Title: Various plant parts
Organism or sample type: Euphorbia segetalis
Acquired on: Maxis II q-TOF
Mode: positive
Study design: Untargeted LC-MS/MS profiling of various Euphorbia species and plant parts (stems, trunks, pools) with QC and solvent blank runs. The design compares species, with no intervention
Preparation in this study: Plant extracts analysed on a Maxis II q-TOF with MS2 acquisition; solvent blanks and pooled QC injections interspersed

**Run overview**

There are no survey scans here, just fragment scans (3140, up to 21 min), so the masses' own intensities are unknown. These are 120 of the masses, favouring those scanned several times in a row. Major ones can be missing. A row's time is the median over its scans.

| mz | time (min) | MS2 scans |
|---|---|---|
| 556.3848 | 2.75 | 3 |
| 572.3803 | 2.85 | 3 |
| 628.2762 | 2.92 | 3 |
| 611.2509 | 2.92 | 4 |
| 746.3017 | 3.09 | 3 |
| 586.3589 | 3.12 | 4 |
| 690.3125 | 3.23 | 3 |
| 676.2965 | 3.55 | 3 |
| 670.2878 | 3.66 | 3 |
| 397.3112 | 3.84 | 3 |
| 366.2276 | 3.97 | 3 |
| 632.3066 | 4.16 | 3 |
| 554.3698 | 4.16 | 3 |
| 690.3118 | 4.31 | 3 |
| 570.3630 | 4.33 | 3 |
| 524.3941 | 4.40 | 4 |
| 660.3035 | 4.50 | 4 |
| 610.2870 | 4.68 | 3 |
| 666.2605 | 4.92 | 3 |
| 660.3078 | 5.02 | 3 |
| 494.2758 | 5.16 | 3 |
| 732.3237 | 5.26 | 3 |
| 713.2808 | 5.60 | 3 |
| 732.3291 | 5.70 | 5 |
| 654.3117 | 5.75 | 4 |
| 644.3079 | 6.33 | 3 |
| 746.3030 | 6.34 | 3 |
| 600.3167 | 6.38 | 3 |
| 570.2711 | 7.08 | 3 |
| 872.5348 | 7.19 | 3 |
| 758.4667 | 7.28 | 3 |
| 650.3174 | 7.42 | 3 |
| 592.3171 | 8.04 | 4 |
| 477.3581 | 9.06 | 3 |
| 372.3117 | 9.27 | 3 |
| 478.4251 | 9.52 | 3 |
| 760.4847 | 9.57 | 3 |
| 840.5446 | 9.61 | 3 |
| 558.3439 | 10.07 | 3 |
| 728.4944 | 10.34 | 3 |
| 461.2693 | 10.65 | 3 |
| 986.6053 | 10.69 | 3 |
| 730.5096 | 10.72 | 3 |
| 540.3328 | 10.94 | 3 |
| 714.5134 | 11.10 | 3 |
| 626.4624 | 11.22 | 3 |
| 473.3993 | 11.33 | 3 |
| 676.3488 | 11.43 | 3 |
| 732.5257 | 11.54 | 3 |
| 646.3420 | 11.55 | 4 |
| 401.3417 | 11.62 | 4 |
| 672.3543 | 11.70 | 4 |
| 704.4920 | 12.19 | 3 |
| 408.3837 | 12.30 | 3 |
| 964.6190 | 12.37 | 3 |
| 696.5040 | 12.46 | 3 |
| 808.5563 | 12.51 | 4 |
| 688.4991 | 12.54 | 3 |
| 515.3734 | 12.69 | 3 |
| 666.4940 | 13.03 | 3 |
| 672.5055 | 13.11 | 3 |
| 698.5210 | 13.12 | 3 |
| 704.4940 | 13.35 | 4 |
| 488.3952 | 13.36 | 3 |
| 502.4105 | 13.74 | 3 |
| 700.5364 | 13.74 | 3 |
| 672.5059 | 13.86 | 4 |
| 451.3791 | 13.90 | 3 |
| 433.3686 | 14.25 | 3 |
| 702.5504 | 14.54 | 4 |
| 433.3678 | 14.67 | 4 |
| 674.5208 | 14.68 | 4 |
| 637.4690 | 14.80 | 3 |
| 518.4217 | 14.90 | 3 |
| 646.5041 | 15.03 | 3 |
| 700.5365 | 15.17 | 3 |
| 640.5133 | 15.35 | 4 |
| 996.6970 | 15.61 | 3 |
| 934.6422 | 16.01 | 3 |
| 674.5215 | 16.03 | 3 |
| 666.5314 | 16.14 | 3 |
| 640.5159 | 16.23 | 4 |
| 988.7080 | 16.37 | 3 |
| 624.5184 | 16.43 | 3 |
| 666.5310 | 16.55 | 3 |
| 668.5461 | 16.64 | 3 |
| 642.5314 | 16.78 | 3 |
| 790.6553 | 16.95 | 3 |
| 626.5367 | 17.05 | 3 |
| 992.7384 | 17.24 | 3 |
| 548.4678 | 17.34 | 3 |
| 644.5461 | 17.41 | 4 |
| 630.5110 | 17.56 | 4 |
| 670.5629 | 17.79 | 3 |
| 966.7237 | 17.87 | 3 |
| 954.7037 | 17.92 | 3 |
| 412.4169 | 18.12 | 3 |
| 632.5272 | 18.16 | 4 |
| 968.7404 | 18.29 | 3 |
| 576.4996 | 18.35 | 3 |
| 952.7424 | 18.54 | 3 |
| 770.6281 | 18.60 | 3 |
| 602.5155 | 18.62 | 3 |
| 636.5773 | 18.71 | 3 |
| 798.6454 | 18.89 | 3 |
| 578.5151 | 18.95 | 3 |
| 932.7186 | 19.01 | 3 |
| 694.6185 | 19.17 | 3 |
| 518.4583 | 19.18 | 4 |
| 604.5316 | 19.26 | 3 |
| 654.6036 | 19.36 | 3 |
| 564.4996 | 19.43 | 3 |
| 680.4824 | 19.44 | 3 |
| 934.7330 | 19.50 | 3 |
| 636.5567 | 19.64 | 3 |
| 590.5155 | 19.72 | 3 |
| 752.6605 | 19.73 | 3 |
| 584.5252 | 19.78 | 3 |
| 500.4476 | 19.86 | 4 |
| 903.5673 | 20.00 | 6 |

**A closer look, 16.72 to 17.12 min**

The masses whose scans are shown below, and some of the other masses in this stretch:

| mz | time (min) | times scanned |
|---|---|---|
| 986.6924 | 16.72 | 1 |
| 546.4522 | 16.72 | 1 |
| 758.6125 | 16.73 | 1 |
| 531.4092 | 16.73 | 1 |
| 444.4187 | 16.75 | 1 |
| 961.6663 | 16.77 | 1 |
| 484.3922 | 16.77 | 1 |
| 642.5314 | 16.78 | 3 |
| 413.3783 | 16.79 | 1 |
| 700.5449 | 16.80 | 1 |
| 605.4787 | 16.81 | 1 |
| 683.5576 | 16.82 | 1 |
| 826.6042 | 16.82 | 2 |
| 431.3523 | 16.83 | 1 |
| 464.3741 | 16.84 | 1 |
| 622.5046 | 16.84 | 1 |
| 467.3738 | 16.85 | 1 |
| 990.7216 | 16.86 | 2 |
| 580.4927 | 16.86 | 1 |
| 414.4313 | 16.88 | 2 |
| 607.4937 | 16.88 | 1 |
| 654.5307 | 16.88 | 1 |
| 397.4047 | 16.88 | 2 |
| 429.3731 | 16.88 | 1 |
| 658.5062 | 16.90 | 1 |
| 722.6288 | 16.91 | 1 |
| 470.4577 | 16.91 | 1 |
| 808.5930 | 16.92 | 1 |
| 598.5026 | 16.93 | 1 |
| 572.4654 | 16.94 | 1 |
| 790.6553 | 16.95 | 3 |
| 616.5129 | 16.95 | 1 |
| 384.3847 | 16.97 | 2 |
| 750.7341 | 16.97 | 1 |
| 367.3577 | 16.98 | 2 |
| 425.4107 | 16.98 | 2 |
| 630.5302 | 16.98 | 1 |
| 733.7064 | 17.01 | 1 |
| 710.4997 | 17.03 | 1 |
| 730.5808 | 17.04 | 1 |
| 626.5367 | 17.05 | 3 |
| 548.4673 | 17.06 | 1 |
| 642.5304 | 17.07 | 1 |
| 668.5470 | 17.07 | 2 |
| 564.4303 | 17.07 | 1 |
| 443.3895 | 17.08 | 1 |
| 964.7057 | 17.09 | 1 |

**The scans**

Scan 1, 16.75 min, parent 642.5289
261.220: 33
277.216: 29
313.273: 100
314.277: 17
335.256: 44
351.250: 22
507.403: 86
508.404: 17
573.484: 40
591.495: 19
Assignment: Tentative composition C37H72NO7+. A better scan would help confirm this.

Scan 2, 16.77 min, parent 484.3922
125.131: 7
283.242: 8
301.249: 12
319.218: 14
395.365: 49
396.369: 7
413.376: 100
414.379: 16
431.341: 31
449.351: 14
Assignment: Tentative composition C29H55ClNO2+.
Fragment ions:
  m/z 431.341 C29H48Cl+ loss of 2 H2O + NH3
  m/z 449.351 C29H50ClO+ loss of H2O + NH3

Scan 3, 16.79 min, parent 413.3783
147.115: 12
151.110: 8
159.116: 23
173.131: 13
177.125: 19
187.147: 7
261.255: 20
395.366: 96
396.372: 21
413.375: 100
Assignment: Ion C29H49O+, likely [M+H]+ of C29H48O; structure open.
Fragment ions:
  m/z 159.116 C12H15+
  m/z 187.147 C14H19+
  m/z 395.366 C29H47+ loss of H2O
  m/z 413.375 precursor

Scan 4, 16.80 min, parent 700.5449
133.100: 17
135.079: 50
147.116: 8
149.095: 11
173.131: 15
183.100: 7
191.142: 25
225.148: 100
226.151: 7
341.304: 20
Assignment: Fragments with one fitting formula: 173.131 C13H17+, 147.116 C11H15+.

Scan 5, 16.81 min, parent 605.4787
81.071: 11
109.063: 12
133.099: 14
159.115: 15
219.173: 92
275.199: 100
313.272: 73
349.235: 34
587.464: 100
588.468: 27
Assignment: Composition C37H65O6+; not identified further. A better scan would help confirm this.
Fragment ions:
  m/z 219.173 C15H23O+
  m/z 313.272 C19H37O3+
  m/z 349.235 C21H33O4+
  m/z 587.464 C37H63O5+ loss of H2O

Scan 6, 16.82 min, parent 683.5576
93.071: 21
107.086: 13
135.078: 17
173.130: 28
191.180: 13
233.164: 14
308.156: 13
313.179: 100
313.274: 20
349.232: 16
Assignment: Tentative composition C39H75N2O7+. This ion alone may not settle the call.
Fragment ions:
  m/z 93.071 C7H9+
  m/z 107.086 C8H11+
  m/z 191.180 C14H23+
  m/z 233.164 C14H21N2O+
  m/z 313.179 C20H25O3+
  m/z 313.274 C19H37O3+
  m/z 349.232 C16H33N2O6+

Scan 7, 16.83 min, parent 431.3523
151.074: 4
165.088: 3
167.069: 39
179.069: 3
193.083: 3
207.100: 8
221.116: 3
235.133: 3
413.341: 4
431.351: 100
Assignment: Composition C28H47O3+; not identified further. A better scan would help confirm this.
Fragment ions:
  m/z 151.074 C9H11O2+
  m/z 167.069 C9H11O3+
  m/z 207.100 C12H15O3+
  m/z 221.116 C13H17O3+
  m/z 235.133 C14H19O3+
  m/z 413.341 C28H45O2+ loss of H2O
  m/z 431.351 precursor
Structure candidates for C28H46O3 [M+H]+, most likely first:
  CC(=CCC1=C(O)C(C)=C(C)C(=O)C1=O)CCCC(C)CCCC(C)CCCC(C)C (0.10)
  CC1=C(C)C2=C(CCC(C)(CCCC(C)CCCC(C)CCCC(C)C)O2)C(=O)C1=O (0.03)
  Cc1c(O)cc2c(c1C)OC(C)(CCCC(C)CCCC(C)CCCC(C)C)CC2=O (0.03)
  other (0.84)

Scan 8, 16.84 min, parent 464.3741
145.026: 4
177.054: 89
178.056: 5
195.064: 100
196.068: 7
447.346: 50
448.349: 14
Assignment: [M+NH4]+ of C28H46O4; a weak lead is octadecyl (E)-3-(4-hydroxy-3-methoxyphenyl)prop-2-enoate, CCCCCCCCCCCCCCCCCCOC(=O)C=Cc1ccc(O)c(OC)c1 or something close to it. Class: Cinnamic acids and derivatives.
Fragment ions:
  m/z 177.054 C10H9O3+
  m/z 195.064 C10H11O4+
  m/z 447.346 C28H47O4+ loss of NH3
Structure candidates for C28H46O4 [M+NH4]+, most likely first:
  octadecyl (E)-3-(4-hydroxy-3-methoxyphenyl)prop-2-enoate, CCCCCCCCCCCCCCCCCCOC(=O)C=Cc1ccc(O)c(OC)c1 (0.23)
  COc1cc(C=CC(=O)OCCCCCCCCCCCCCCCC(C)C)ccc1O (0.08)
  other (0.69)

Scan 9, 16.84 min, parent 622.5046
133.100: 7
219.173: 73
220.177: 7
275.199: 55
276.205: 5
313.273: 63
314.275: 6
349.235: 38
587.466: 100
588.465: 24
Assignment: Tentative composition C37H68NO6+.
Fragment ions:
  m/z 219.173 C15H23O+
  m/z 275.199 C18H27O2+
  m/z 313.273 C19H37O3+
  m/z 349.235 C21H33O4+
  m/z 587.466 C37H63O5+ loss of H2O + NH3

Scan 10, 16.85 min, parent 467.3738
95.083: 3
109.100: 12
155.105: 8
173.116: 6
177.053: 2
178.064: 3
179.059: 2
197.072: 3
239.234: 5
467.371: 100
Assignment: Composition C28H51O5+; not identified further. Possibly formed in the source.
Fragment ions:
  m/z 109.100 C8H13+
  m/z 155.105 C9H15O2+
  m/z 173.116 C9H17O3+
  m/z 467.371 precursor

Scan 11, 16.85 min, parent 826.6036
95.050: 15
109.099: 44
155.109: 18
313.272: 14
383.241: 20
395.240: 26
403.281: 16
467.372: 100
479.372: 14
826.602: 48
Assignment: Tentative composition C46H84NO11+.
Fragment ions:
  m/z 95.050 C6H7O+
  m/z 313.272 C19H37O3+
  m/z 383.241 C21H35O6+
  m/z 395.240 C22H35O6+
  m/z 467.372 C28H51O5+
  m/z 479.372 C29H51O5+
  m/z 826.602 precursor

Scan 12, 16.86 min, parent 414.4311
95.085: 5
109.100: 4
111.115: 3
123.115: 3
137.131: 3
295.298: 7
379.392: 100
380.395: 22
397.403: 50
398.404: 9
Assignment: Ion C26H56NO2+, likely [M+NH4]+ of C26H52O2; structure open. Class: Fatty Acyls.
Fragment ions:
  m/z 95.085 C7H11+
  m/z 109.100 C8H13+
  m/z 379.392 C26H51O+ loss of H2O + NH3
  m/z 397.403 C26H53O2+ loss of NH3

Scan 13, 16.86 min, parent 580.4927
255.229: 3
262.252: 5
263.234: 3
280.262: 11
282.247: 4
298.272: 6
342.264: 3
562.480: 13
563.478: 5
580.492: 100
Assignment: Tentative composition C35H66NO5+.
Fragment ions:
  m/z 262.252 C18H32N+
  m/z 280.262 C18H34NO+
  m/z 298.272 C18H36NO2+
  m/z 342.264 C19H36NO4+
  m/z 562.480 C35H64NO4+ loss of H2O
  m/z 580.492 precursor

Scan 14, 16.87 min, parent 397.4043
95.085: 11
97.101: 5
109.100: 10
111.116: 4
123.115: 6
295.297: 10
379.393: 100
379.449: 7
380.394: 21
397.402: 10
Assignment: Comes out with scan 12, and together they fit one molecule, C26H52O2, as [M+NH4]+ there and [M+H]+ here. So this ion is probably C26H53O2+.
Fragment ions:
  m/z 95.085 C7H11+
  m/z 97.101 C7H13+
  m/z 109.100 C8H13+
  m/z 111.116 C8H15+
  m/z 379.393 C26H51O+ loss of H2O
  m/z 397.402 precursor
Structure candidates for C26H52O2 [M+H]+, most likely first:
  CCCCCCCCCCCCCCCCCCCC(=O)CCCCCCO (in silico) (0.07)
  CCCCCCCCCCCCCCCCCCCC(=O)CC(O)CCCC (in silico) (0.03)
  other (0.90)

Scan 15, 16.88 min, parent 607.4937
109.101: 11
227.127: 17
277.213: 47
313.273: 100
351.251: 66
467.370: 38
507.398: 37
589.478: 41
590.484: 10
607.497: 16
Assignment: Tentative composition C37H67O6+.
Fragment ions:
  m/z 109.101 C8H13+
  m/z 227.127 C12H19O4+
  m/z 313.273 C19H37O3+
  m/z 351.251 C21H35O4+
  m/z 467.370 C28H51O5+
  m/z 607.497 precursor

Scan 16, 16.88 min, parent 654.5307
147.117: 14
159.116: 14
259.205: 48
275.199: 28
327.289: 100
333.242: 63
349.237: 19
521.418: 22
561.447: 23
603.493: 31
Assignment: Ion C38H72NO7+, likely [M+NH4]+ of C38H68O7; structure open.
Fragment ions:
  m/z 147.117 C11H15+
  m/z 159.116 C12H15+
  m/z 259.205 C18H27O+
  m/z 275.199 C18H27O2+
  m/z 327.289 C20H39O3+
  m/z 333.242 C21H33O3+
  m/z 349.237 C21H33O4+
  m/z 521.418 C32H57O5+
  m/z 561.447 C35H61O5+

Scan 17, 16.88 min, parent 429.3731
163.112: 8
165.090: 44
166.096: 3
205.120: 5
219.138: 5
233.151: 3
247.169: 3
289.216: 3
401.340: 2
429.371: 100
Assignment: Composition C29H49O2+; not identified further.
Fragment ions:
  m/z 163.112 C11H15O+
  m/z 165.090 C10H13O2+
  m/z 219.138 C14H19O2+
  m/z 247.169 C16H23O2+
  m/z 289.216 C19H29O2+
  m/z 401.340 C27H45O2+ loss of C2H4
  m/z 429.371 precursor

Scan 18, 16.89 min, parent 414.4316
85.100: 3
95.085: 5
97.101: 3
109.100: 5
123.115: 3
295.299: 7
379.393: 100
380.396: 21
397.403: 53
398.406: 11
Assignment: Ion C26H56NO2+, likely [M+NH4]+ of C26H52O2; structure open. Class: Fatty Acyls.
Fragment ions:
  m/z 95.085 C7H11+
  m/z 109.100 C8H13+
  m/z 379.393 C26H51O+ loss of H2O + NH3
  m/z 397.403 C26H53O2+ loss of NH3

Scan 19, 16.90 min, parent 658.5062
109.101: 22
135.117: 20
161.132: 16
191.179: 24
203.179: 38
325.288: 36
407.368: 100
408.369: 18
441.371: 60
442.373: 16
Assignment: Ion C40H68NO6+, likely [M+NH4]+ of C40H64O6; structure open.
Fragment ions:
  m/z 109.101 C8H13+
  m/z 135.117 C10H15+
  m/z 161.132 C12H17+
  m/z 191.179 C14H23+
  m/z 203.179 C15H23+
  m/z 325.288 C24H37+
  m/z 407.368 C30H47+
  m/z 441.371 C30H49O2+

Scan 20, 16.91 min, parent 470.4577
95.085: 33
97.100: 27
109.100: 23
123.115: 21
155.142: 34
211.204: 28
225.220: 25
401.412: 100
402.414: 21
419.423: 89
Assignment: Tentative composition C29H60NO3+.

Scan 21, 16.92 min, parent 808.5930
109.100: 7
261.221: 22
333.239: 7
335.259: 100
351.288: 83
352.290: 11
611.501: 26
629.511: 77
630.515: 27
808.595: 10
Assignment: monogalactosyldiacylglycerol; MGDG 18:3_19:2; C46H78O10; [M+NH4]+. Chain lengths come from the fragments; sn-positions and double-bond positions are open.
Fragment ions:
  m/z 261.221 C18H29O+
  m/z 335.259 C21H35O3+
  m/z 351.288 C22H39O3+
  m/z 611.501 C40H67O4+
  m/z 629.511 C40H69O5+
  m/z 808.595 precursor

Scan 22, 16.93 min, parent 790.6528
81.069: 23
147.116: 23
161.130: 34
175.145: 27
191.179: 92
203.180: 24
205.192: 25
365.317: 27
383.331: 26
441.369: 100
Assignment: Fragments with one fitting formula: 147.116 C11H15+.

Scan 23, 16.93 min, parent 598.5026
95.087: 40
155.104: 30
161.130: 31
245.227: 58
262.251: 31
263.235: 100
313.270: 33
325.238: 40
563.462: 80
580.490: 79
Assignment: Tentative composition C35H68NO6+. A better scan would help confirm this.

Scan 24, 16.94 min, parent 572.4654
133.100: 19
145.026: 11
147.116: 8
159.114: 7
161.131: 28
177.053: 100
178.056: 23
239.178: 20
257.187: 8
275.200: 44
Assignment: Fragments with one fitting formula: 161.131 C12H17+, 147.116 C11H15+.

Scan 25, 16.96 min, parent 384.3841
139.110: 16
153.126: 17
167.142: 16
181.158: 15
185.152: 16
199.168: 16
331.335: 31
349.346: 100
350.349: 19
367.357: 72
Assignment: Ion C24H50NO2+, likely [M+NH4]+ of C24H46O2; structure open.
Fragment ions:
  m/z 167.142 C11H19O+
  m/z 181.158 C12H21O+
  m/z 199.168 C12H23O2+
  m/z 331.335 C24H43+ loss of 2 H2O + NH3
  m/z 349.346 C24H45O+ loss of H2O + NH3
  m/z 367.357 C24H47O2+ loss of NH3

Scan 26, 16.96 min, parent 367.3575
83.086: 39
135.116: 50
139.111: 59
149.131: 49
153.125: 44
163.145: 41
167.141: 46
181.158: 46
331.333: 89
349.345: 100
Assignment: Comes out with scan 25, and together they fit one molecule, C24H46O2, as [M+NH4]+ there and [M+H]+ here. That would make the ion C24H47O2+.
Fragment ions:
  m/z 83.086 C6H11+
  m/z 135.116 C10H15+
  m/z 139.111 C9H15O+
  m/z 181.158 C12H21O+
  m/z 349.345 C24H45O+ loss of H2O

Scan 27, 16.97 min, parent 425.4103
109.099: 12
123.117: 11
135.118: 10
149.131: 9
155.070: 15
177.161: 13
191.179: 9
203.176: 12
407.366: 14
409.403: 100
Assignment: Fragments with one fitting formula: 155.070 C8H11O3+, 123.117 C9H15+.

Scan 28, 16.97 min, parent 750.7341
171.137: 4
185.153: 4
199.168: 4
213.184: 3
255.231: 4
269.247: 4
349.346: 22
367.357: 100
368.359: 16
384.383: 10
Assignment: Comes out with scan 25, and together they fit one molecule, C24H46O2, as [M+NH4]+ there and [2M+NH4]+ here. So this ion is probably C48H96NO4+.
Fragment ions:
  m/z 349.346 C24H45O+
  m/z 367.357 C24H47O2+
  m/z 384.383 C24H50NO2+

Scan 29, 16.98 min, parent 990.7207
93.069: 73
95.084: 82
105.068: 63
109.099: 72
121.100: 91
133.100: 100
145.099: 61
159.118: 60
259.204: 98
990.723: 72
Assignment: Fragments with one fitting formula: 93.069 C7H9+.

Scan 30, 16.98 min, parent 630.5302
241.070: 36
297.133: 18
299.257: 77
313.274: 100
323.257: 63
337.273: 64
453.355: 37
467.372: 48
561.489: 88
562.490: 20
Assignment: Tentative composition C36H72NO7+.
Fragment ions:
  m/z 299.257 C18H35O3+
  m/z 313.274 C19H37O3+
  m/z 323.257 C20H35O3+
  m/z 337.273 C21H37O3+

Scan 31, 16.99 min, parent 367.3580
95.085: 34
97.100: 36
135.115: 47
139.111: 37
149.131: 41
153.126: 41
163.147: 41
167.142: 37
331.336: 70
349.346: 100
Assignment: Elutes with scan 25, and together they fit one molecule, C24H46O2, as [M+NH4]+ there and [M+H]+ here. So this ion is probably C24H47O2+.
Fragment ions:
  m/z 95.085 C7H11+
  m/z 97.100 C7H13+
  m/z 139.111 C9H15O+
  m/z 149.131 C11H17+
  m/z 163.147 C12H19+
  m/z 167.142 C11H19O+
  m/z 331.336 C24H43+ loss of 2 H2O
  m/z 349.346 C24H45O+ loss of H2O

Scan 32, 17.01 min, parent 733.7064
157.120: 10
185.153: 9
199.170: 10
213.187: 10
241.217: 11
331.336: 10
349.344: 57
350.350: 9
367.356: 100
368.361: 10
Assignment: Appears at about the same time as scan 25, and together they fit one molecule, C24H46O2, as [M+NH4]+ there and [2M+H]+ here. So this ion is probably C48H93O4+.
Fragment ions:
  m/z 185.153 C11H21O2+
  m/z 241.217 C15H29O2+
  m/z 331.336 C24H43+
  m/z 349.344 C24H45O+
  m/z 367.356 C24H47O2+

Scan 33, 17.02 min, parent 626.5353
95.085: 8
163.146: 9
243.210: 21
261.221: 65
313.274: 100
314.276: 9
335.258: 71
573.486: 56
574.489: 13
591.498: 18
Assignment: Tentative composition C37H72NO6+.
Fragment ions:
  m/z 95.085 C7H11+
  m/z 243.210 C18H27+
  m/z 261.221 C18H29O+
  m/z 313.274 C19H37O3+
  m/z 335.258 C21H35O3+
  m/z 573.486 C37H65O4+ loss of 2 H2O + NH3
  m/z 591.498 C37H67O5+ loss of H2O + NH3

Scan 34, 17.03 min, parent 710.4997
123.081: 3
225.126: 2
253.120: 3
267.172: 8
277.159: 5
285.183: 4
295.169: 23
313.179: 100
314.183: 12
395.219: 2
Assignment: Tentative composition C43H68NO7+. This ion alone may not settle the call.
Fragment ions:
  m/z 277.159 C20H21O+
  m/z 285.183 C19H25O2+
  m/z 295.169 C20H23O2+
  m/z 313.179 C20H25O3+

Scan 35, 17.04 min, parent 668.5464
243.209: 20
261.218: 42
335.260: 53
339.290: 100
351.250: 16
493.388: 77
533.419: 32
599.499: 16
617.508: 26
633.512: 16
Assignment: Composition C39H74NO7+; not identified further.
Fragment ions:
  m/z 243.209 C18H27+
  m/z 335.260 C24H33N+•
  m/z 339.290 C21H39O3+
  m/z 493.388 C30H53O5+

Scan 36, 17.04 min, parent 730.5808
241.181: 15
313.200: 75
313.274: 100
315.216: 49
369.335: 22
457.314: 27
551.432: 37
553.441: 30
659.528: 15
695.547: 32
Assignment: Ion C41H80NO9+, likely [M+NH4]+ of C41H76O9; structure open.
Fragment ions:
  m/z 241.181 C17H23N+•
  m/z 313.200 C17H29O5+
  m/z 313.274 C19H37O3+
  m/z 315.216 C17H31O5+
  m/z 369.335 C23H45O3+
  m/z 457.314 C25H45O7+
  m/z 695.547 C41H75O8+ loss of H2O + NH3

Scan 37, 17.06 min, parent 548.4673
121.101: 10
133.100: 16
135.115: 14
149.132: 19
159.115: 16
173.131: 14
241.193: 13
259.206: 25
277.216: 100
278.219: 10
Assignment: Ion C34H62NO4+, likely [M+NH4]+ of C34H58O4; structure open. Class: Fatty Acyls.
Fragment ions:
  m/z 149.132 C11H17+
  m/z 159.115 C12H15+
  m/z 173.131 C13H17+
  m/z 259.206 C18H27O+
  m/z 277.216 C18H29O2+

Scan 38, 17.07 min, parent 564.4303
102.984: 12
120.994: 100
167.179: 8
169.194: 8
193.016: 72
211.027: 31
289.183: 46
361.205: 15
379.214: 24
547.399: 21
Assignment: Ion C30H62NO6S+, likely [M+NH4]+ of C30H58O6S; structure open. Class: Carboxylic acids and derivatives.
Fragment ions:
  m/z 102.984 C3H3O2S+
  m/z 120.994 C3H5O3S+
  m/z 167.179 C12H23+
  m/z 169.194 C12H25+
  m/z 193.016 C6H9O5S+
  m/z 211.027 C6H11O6S+
  m/z 289.183 C15H29O3S+
  m/z 379.214 C18H35O6S+
  m/z 547.399 C30H59O6S+ loss of NH3
Structure candidates for C30H58O6S [M+NH4]+, most likely first:
  Propanoic acid, 3,3'-sulfonylbis-, didodecyl ester, CCCCCCCCCCCCOC(=O)CCS(=O)(=O)CCC(=O)OCCCCCCCCCCCC (0.50)
  CC(C)CCCCCCCCCOC(=O)CCS(=O)(=O)CCC(=O)OCCCCCCCCCC(C)C (in silico) (0.04)
  other (0.46)

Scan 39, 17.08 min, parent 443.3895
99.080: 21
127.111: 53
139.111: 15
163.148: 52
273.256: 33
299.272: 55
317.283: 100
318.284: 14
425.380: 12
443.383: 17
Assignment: Composition C30H51O2+; not identified further.
Fragment ions:
  m/z 99.080 C6H11O+
  m/z 127.111 C8H15O+
  m/z 139.111 C9H15O+
  m/z 163.148 C12H19+
  m/z 273.256 C20H33+
  m/z 299.272 C22H35+
  m/z 317.283 C22H37O+
  m/z 443.383 precursor

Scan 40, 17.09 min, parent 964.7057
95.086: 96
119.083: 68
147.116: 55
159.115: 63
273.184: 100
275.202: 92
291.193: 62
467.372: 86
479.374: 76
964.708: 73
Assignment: Fragments with one fitting formula: 147.116 C11H15+, 95.086 C7H11+.

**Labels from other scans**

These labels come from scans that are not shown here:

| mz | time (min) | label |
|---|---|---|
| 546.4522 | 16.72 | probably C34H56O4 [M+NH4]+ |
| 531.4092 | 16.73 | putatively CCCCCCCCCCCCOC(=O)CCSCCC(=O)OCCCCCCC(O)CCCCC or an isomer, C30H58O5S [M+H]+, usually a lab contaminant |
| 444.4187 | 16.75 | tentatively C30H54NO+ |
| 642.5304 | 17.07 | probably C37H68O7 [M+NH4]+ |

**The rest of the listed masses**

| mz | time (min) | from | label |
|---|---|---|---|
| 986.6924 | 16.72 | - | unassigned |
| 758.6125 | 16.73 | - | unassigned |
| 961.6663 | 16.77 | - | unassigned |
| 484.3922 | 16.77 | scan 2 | tentatively C29H55ClNO2+ |
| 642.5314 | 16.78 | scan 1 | tentatively C37H72NO7+ |
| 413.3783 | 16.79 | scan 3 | probably C29H48O [M+H]+ |
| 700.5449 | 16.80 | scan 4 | unassigned |
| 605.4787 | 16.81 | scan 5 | probably C37H65O6+ |
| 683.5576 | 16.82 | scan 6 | tentatively C39H75N2O7+ |
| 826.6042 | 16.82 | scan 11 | tentatively C46H84NO11+ |
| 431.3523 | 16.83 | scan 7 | probably C28H47O3+ |
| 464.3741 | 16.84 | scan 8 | tentatively octadecyl (E)-3-(4-hydroxy-3-methoxyphenyl)prop-2-enoate or an isomer, C28H46O4 [M+NH4]+ |
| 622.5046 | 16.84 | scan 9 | tentatively C37H68NO6+ |
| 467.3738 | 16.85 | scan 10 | probably C28H51O5+ |
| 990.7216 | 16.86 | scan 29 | unassigned |
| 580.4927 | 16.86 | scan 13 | tentatively C35H66NO5+ |
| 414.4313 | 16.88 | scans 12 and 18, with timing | probably [M+NH4]+ of the molecule that gives 397.4047 (C26H52O2) |
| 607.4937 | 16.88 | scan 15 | tentatively C37H67O6+ |
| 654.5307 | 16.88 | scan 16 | probably C38H68O7 [M+NH4]+ |
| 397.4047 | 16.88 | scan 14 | probably C26H52O2 [M+H]+ |
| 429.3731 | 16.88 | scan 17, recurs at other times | C29H49O2+ (perhaps background, or a peak's tail) |
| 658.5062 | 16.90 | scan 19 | probably C40H64O6 [M+NH4]+ |
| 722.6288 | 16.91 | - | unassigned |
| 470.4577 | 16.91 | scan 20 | tentatively C29H60NO3+ |
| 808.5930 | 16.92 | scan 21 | MGDG 18:3_19:2, C46H78O10 [M+NH4]+ |
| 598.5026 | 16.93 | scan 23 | tentatively C35H68NO6+ |
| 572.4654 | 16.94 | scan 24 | unassigned |
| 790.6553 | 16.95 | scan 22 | unassigned |
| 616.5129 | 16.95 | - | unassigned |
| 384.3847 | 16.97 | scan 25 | probably C24H46O2 [M+NH4]+ |
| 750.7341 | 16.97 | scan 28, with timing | probably [2M+NH4]+ of the molecule that gives 384.3847 (C24H46O2) |
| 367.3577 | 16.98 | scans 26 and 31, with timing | probably [M+H]+ of the molecule that gives 384.3847 (C24H46O2) |
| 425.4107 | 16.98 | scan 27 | unassigned |
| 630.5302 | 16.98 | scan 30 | tentatively C36H72NO7+ |
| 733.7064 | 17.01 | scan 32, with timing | probably [2M+H]+ of the molecule that gives 384.3847 (C24H46O2) |
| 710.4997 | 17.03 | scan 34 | tentatively C43H68NO7+ |
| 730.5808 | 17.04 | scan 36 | probably C41H76O9 [M+NH4]+ |
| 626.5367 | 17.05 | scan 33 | tentatively C37H72NO6+ |
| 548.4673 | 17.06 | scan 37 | probably C34H58O4 [M+NH4]+ |
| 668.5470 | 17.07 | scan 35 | C39H74NO7+ |
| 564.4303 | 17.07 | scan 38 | probably C30H58O6S [M+NH4]+ |
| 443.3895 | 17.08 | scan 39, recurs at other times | C30H51O2+ (perhaps background, or a peak's tail) |
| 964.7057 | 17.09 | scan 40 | unassigned |

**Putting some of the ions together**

- At 16.88 min, 2 masses probably come from one molecule, C26H52O2: 397.4047 [M+H]+ and 414.4313 [M+NH4]+.
- At 16.97 min, 4 masses probably come from one molecule, C24H46O2: 384.3847 [M+NH4]+, 367.3577 [M+H]+, 733.7064 [2M+H]+ and 750.7341 [2M+NH4]+.